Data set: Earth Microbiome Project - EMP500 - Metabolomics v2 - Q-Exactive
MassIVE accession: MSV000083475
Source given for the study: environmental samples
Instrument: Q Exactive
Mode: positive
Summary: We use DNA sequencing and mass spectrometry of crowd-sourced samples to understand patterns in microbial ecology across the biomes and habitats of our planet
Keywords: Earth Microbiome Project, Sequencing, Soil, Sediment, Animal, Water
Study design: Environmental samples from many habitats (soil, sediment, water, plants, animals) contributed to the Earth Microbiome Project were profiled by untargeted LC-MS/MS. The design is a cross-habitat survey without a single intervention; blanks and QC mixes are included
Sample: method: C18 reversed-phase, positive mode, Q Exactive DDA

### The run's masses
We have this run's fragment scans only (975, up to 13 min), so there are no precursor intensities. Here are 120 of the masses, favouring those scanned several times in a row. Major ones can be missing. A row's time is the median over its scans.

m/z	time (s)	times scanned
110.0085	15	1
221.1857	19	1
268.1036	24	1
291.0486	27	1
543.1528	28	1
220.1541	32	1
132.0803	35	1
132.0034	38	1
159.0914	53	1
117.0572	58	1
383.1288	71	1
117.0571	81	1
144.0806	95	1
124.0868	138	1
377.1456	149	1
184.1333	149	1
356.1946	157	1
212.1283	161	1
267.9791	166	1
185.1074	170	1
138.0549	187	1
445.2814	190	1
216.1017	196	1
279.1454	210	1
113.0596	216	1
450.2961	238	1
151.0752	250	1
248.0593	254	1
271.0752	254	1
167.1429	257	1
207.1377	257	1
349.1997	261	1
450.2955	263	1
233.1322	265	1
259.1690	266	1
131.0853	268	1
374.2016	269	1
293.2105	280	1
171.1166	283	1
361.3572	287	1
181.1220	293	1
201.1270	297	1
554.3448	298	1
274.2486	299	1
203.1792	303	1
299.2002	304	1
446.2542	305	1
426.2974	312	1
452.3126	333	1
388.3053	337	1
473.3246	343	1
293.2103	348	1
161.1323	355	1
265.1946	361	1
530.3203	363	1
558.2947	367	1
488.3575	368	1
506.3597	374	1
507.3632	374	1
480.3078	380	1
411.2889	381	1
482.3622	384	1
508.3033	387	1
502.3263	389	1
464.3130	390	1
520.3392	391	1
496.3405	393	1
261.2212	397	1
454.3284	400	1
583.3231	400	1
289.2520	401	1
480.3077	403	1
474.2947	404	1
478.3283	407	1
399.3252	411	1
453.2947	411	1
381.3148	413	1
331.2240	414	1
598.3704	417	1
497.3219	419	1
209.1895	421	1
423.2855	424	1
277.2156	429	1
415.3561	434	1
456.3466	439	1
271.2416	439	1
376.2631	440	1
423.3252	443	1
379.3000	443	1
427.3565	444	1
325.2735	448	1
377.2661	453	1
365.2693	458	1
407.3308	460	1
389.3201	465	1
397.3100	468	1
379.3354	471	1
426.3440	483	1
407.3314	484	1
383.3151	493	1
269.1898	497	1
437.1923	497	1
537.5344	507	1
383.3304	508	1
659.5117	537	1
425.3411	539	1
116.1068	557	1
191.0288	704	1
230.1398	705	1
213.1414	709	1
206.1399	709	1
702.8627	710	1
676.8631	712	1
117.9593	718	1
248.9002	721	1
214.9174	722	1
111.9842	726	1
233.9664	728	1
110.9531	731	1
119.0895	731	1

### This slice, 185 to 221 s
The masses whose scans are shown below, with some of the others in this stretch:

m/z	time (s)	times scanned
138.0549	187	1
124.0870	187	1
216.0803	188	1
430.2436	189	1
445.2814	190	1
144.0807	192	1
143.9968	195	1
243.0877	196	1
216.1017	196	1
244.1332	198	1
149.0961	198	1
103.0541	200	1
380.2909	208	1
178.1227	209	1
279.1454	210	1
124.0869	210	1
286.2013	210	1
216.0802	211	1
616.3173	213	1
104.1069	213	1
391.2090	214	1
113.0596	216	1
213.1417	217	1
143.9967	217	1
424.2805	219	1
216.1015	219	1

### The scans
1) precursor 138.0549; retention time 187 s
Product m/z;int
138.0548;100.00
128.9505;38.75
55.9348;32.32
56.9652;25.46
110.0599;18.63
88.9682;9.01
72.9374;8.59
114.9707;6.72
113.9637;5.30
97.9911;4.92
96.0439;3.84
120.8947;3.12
Composition C7H8NO2+; not identified further. A better scan would help confirm this.

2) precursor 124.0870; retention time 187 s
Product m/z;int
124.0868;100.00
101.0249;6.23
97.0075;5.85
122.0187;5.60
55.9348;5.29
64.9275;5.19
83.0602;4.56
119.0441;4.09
Ion formula probably C6H10N3+. A better scan would help confirm this.

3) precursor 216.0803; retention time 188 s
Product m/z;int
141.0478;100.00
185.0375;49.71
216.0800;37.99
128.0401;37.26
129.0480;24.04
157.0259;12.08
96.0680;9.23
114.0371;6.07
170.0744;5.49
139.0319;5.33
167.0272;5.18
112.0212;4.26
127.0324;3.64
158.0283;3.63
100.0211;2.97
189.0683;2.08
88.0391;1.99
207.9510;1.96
Tentatively Ovothiol B, CNC(Cc1c(S)ncn1C)C(=O)O (C8H13N3O2S, [M+H]+). Confidence 0.56. Class: Carboxylic acids and derivatives.
Structure candidates for C8H13N3O2S [M+H]+, most likely first:
  Ovothiol B, CNC(Cc1c(S)ncn1C)C(=O)O 0.56
  other 0.44
Peak assignments:
  112.0212 = C5H6NS+
  114.0371 = C5H8NS+
  129.0480 = C5H9N2S+ (loss of C3H5NO2)
  139.0319 = C6H7N2S+ (loss of C2H7NO2)
  141.0478 = C6H9N2S+ (loss of C2H5NO2)
  167.0272 = C7H7N2OS+
  170.0744 = C7H12N3S+ (loss of CH2O2)
  185.0375 = C7H9N2O2S+ (loss of CH5N)
  216.0800 = C8H14N3O2S+ precursor

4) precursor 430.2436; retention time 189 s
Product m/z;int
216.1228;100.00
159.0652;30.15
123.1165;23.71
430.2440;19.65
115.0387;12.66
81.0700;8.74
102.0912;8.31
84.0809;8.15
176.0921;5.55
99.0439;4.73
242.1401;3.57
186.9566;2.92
[M+H]+ of C21H35NO8, probably COC(=O)CCC(=O)OCCN1C(C)(C)CC(OC(=O)CCC(=O)OC)CC1(C)C. Confidence 0.78.
Structure candidates for C21H35NO8 [M+H]+, most likely first:
  COC(=O)CCC(=O)OCCN1C(C)(C)CC(OC(=O)CCC(=O)OC)CC1(C)C 0.78
  other 0.22
Peak assignments:
  81.0700 = C6H9+
  84.0809 = C5H10N+ tetrahydropyridinium (piperidine type)
  99.0439 = C5H7O2+
  102.0912 = C5H12NO+
  115.0387 = C5H7O3+
  123.1165 = C9H15+
  159.0652 = C7H11O4+
  176.0921 = C7H14NO4+
  216.1228 = C10H18NO4+
  430.2440 = C21H36NO8+ precursor

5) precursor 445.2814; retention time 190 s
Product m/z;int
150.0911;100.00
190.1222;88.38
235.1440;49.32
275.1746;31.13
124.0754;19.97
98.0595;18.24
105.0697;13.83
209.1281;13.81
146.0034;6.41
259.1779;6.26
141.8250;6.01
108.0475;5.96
Small ions: 150.0911 C9H12NO+, 124.0754 C7H10NO+, 105.0697 C8H9+, 98.0595 C5H8NO+.

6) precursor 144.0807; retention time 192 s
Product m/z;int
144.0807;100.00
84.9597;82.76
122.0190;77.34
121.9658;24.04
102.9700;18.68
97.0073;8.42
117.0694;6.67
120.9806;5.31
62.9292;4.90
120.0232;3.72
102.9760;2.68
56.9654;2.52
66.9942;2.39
Composition C10H10N+; not identified further. This ion alone may not settle the call. Some main peaks are unassigned, so the spectrum may be mixed.

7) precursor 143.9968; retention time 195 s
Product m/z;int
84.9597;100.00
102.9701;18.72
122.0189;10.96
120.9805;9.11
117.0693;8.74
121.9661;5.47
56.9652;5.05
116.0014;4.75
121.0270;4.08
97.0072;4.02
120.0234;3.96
Reads as inorganic or metal-containing ion. Confidence 0.80.

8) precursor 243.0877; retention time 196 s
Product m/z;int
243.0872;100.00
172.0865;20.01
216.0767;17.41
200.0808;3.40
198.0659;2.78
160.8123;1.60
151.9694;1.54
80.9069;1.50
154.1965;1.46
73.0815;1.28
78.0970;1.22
C12H10N4O2, seen as [M+H]+; assigned to lumichrome, Cc1cc2nc3[nH]c(=O)[nH]c(=O)c3nc2cc1C. Confidence 0.93. Class: Pteridines and derivatives.
Structure candidates for C12H10N4O2 [M+H]+, most likely first:
  lumichrome, Cc1cc2nc3[nH]c(=O)[nH]c(=O)c3nc2cc1C 0.93
  other 0.07
Peak assignments:
  172.0865 = C10H10N3+ (loss of C2HNO2)
  198.0659 = C11H8N3O+ (loss of CH3NO)
  200.0808 = C11H10N3O+ (loss of HNCO)
  216.0767 = C11H10N3O2+ (loss of HCN)
  243.0872 = C12H11N4O2+ precursor

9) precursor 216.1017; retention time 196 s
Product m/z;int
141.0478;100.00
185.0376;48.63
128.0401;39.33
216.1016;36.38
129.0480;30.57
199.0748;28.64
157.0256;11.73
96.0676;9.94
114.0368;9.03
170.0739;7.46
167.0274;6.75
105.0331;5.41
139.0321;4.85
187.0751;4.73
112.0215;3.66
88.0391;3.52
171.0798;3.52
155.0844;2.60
Composition C13H14NO2+; not identified further. A better scan would help confirm this. Some main peaks are unassigned, so the spectrum may be mixed.

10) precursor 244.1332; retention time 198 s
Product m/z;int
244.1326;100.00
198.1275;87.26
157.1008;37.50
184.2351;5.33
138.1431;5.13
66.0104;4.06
C15H18NO2+; most likely C15H17NO2 as [M+H]+. No structure assigned. Confidence 0.94.
Structure candidates for C15H19NO3 [M+H-H2O]+, most likely first:
  Ximoprofen, CC(C(=O)O)c1ccc(C2CCCC(=NO)C2)cc1 0.10
  other 0.90
Peak assignments:
  157.1008 = C12H13+ (loss of C3H5NO2)
  198.1275 = C14H16N+ (loss of CH2O2)
  244.1326 = C15H18NO2+ precursor

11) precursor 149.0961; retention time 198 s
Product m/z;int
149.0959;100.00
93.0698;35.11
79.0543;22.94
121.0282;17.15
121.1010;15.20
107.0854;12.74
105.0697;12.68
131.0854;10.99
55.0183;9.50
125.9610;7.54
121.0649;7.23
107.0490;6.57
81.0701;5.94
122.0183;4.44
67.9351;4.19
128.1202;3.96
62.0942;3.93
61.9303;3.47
Composition C10H13O+; not identified further. Confidence 1.00.
Structure candidates for C10H14O2 [M+H-H2O]+, most likely first:
  Perillic acid, C=C(C)C1CC=C(C(=O)O)CC1 0.35
  suspensolide, CC1=CCOC(=O)CC=CCC1 0.04
  other 0.61
Peak assignments:
  55.0183 = C3H3O+ (loss of C7H10)
  79.0543 = C6H7+ (loss of C4H6O)
  81.0701 = C6H9+ (loss of C4H4O)
  93.0698 = C7H9+ (loss of C3H4O)
  105.0697 = C8H9+ (loss of C2H4O)
  107.0490 = C7H7O+ (loss of C3H6)
  107.0854 = C8H11+ (loss of C2H2O)
  121.0649 = C8H9O+ (loss of C2H4)
  121.1010 = C9H13+ (loss of CO)
  131.0854 = C10H11+ (loss of H2O)
  149.0959 = C10H13O+ precursor

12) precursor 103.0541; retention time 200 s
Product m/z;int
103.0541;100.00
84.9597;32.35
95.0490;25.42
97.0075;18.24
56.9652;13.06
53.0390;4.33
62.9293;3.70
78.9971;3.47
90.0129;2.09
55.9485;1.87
Ion formula probably C8H7+. This ion alone may not settle the call.

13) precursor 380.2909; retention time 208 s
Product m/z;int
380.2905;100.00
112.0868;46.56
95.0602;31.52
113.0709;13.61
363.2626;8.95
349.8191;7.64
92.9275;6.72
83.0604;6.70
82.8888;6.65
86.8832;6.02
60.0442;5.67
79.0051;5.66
Ion formula probably C21H38N3O3+. Confidence 0.69.
Structure candidates for C21H37N3O3 [M+H]+, most likely first:
  O=C(O)CCCCCCCCCCCCCCC(=O)NCCc1cnc[nH]1 (in silico) 0.12
  CCCCCCCCCCOC(=O)CCCCC(=O)NCCc1cnc[nH]1 (in silico) 0.03
  other 0.85
Peak assignments:
  60.0442 = C2H6NO+
  79.0051 = C4HNO+•
  83.0604 = C4H7N2+
  95.0602 = C5H7N2+
  112.0868 = C5H10N3+
  113.0709 = C5H9N2O+
  380.2905 = C21H38N3O3+ precursor

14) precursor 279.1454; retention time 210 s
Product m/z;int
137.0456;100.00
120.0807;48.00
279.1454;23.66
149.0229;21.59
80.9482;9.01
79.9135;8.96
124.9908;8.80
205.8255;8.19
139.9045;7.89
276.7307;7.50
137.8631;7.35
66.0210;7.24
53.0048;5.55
Small ions: 137.0456 C5H5N4O+, 120.0807 C8H10N+. Commonly read as 120.0807 (phenylalanine immonium), though other structures fit.

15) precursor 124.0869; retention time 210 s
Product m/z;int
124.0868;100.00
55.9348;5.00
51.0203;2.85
Ion formula probably C6H10N3+. A better scan would help confirm this.

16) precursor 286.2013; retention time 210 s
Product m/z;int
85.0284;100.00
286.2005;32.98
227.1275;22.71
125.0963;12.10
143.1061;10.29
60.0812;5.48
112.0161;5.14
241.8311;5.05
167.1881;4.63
Composition C15H28NO4+; not identified further. Confidence 1.00. Class: Fatty Acyls.
Peak assignments:
  60.0812 = C3H10N+
  85.0284 = C4H5O2+
  125.0963 = C8H13O+
  143.1061 = C8H15O2+
  227.1275 = C12H19O4+ (loss of C3H9N)
  286.2005 = C15H28NO4+ precursor

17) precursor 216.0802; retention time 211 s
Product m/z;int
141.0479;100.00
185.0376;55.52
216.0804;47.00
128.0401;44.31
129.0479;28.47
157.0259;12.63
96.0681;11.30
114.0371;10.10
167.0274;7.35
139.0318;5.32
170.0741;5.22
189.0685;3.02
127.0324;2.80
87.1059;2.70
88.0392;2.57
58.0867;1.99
Tentatively Ovothiol B, CNC(Cc1c(S)ncn1C)C(=O)O (C8H13N3O2S, [M+H]+). Confidence 0.56. Class: Carboxylic acids and derivatives.
Structure candidates for C8H13N3O2S [M+H]+, most likely first:
  Ovothiol B, CNC(Cc1c(S)ncn1C)C(=O)O 0.56
  other 0.44
Peak assignments:
  114.0371 = C5H8NS+
  129.0479 = C5H9N2S+ (loss of C3H5NO2)
  139.0318 = C6H7N2S+ (loss of C2H7NO2)
  141.0479 = C6H9N2S+ (loss of C2H5NO2)
  167.0274 = C7H7N2OS+
  170.0741 = C7H12N3S+ (loss of CH2O2)
  185.0376 = C7H9N2O2S+ (loss of CH5N)
  216.0804 = C8H14N3O2S+ precursor

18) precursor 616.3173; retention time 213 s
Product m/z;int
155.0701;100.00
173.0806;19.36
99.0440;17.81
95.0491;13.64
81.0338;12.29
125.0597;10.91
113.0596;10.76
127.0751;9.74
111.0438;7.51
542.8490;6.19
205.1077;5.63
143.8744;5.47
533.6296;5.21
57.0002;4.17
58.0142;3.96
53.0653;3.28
C26H50NO15+; most likely C26H46O15 as [M+NH4]+. No structure assigned. Confidence 0.89.
Peak assignments:
  81.0338 = C5H5O+
  95.0491 = C6H7O+
  99.0440 = C5H7O2+
  111.0438 = C6H7O2+
  113.0596 = C6H9O2+
  125.0597 = C7H9O2+
  127.0751 = C7H11O2+
  155.0701 = C8H11O3+
  173.0806 = C8H13O4+
  205.1077 = C9H17O5+

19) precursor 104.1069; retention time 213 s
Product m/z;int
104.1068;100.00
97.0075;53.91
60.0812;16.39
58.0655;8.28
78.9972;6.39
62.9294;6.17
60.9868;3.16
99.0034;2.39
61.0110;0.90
Composition C5H14NO+; not identified further.

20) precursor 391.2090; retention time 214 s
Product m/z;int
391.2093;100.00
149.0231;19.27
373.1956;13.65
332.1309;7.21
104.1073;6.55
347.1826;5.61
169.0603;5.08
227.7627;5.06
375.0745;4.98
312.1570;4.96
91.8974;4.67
Ion formula probably C20H32NaO6+.

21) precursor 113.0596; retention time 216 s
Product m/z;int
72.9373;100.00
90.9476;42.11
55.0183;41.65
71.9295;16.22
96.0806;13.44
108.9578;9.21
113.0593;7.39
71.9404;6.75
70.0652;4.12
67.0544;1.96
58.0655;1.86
Composition C6H9O2+; not identified further. A better scan would help confirm this. Some main peaks are unassigned, so the spectrum may be mixed.

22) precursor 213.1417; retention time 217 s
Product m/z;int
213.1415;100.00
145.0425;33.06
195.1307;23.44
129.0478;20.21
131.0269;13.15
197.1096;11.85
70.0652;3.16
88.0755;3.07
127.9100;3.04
Neutral losses: H2O to 195.1307. Small ions: 70.0652 C4H8N+.

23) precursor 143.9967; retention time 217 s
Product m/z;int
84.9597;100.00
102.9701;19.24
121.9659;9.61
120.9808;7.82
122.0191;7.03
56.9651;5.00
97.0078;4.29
Reads as inorganic or metal-containing ion. Confidence 0.80.

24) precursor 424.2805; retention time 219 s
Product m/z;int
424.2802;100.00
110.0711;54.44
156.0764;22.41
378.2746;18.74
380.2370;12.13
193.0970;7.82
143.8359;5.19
C22H38N3O5+; most likely C22H37N3O5 as [M+H]+. No structure assigned. Confidence 0.89.
Structure candidates for C22H37N3O5 [M+H]+, most likely first:
  O=C(O)CCCCCCCCCCCCCCC(=O)NC(Cc1cnc[nH]1)C(=O)O (in silico) 0.20
  other 0.80
Peak assignments:
  110.0711 = C5H8N3+
  156.0764 = C6H10N3O2+
  193.0970 = C10H13N2O2+
  378.2746 = C21H36N3O3+ (loss of CH2O2)
  424.2802 = C22H38N3O5+ precursor

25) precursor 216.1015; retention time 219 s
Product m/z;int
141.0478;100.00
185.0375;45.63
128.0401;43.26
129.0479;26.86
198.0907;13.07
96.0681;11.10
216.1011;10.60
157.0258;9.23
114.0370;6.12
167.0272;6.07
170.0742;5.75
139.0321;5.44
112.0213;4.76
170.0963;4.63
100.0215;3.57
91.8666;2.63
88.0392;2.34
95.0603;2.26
Composition C13H14NO2+; not identified further. A better scan would help confirm this. Some main peaks are unassigned, so the spectrum may be mixed.

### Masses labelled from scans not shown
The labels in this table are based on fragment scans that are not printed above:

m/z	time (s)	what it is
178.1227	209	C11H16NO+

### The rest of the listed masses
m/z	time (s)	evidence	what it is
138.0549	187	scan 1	probably C7H8NO2+
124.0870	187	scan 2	tentatively C6H10N3+
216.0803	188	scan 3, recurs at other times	tentatively Ovothiol B, C8H13N3O2S [M+H]+ (perhaps background, or a peak's tail)
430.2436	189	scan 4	likely COC(=O)CCC(=O)OCCN1C(C)(C)CC(OC(=O)CCC(=O)OC)CC1(C)C, C21H35NO8 [M+H]+, usually a lab contaminant
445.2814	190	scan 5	unknown
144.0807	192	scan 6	probably C10H10N+ (the spectrum may be mixed)
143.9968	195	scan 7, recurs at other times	probably an inorganic or metal-containing ion (perhaps background, or a peak's tail)
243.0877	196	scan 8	lumichrome, C12H10N4O2 [M+H]+
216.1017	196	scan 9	probably C13H14NO2+ (the spectrum may be mixed)
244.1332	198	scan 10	probably C15H17NO2 [M+H]+
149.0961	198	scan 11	C10H13O+
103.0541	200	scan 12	tentatively C8H7+
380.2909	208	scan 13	tentatively C21H38N3O3+
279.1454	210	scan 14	unknown
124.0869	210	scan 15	tentatively C6H10N3+
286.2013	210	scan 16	C15H28NO4+
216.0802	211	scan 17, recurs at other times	tentatively Ovothiol B, C8H13N3O2S [M+H]+ (perhaps background, or a peak's tail)
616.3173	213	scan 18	probably C26H46O15 [M+NH4]+
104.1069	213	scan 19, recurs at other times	probably C5H14NO+ (perhaps background, or a peak's tail)
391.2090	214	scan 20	tentatively C20H32NaO6+
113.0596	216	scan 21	probably C6H9O2+ (the spectrum may be mixed)
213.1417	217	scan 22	unknown
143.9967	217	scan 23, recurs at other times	probably an inorganic or metal-containing ion (perhaps background, or a peak's tail)
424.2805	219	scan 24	probably C22H37N3O5 [M+H]+
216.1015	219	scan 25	probably C13H14NO2+ (the spectrum may be mixed)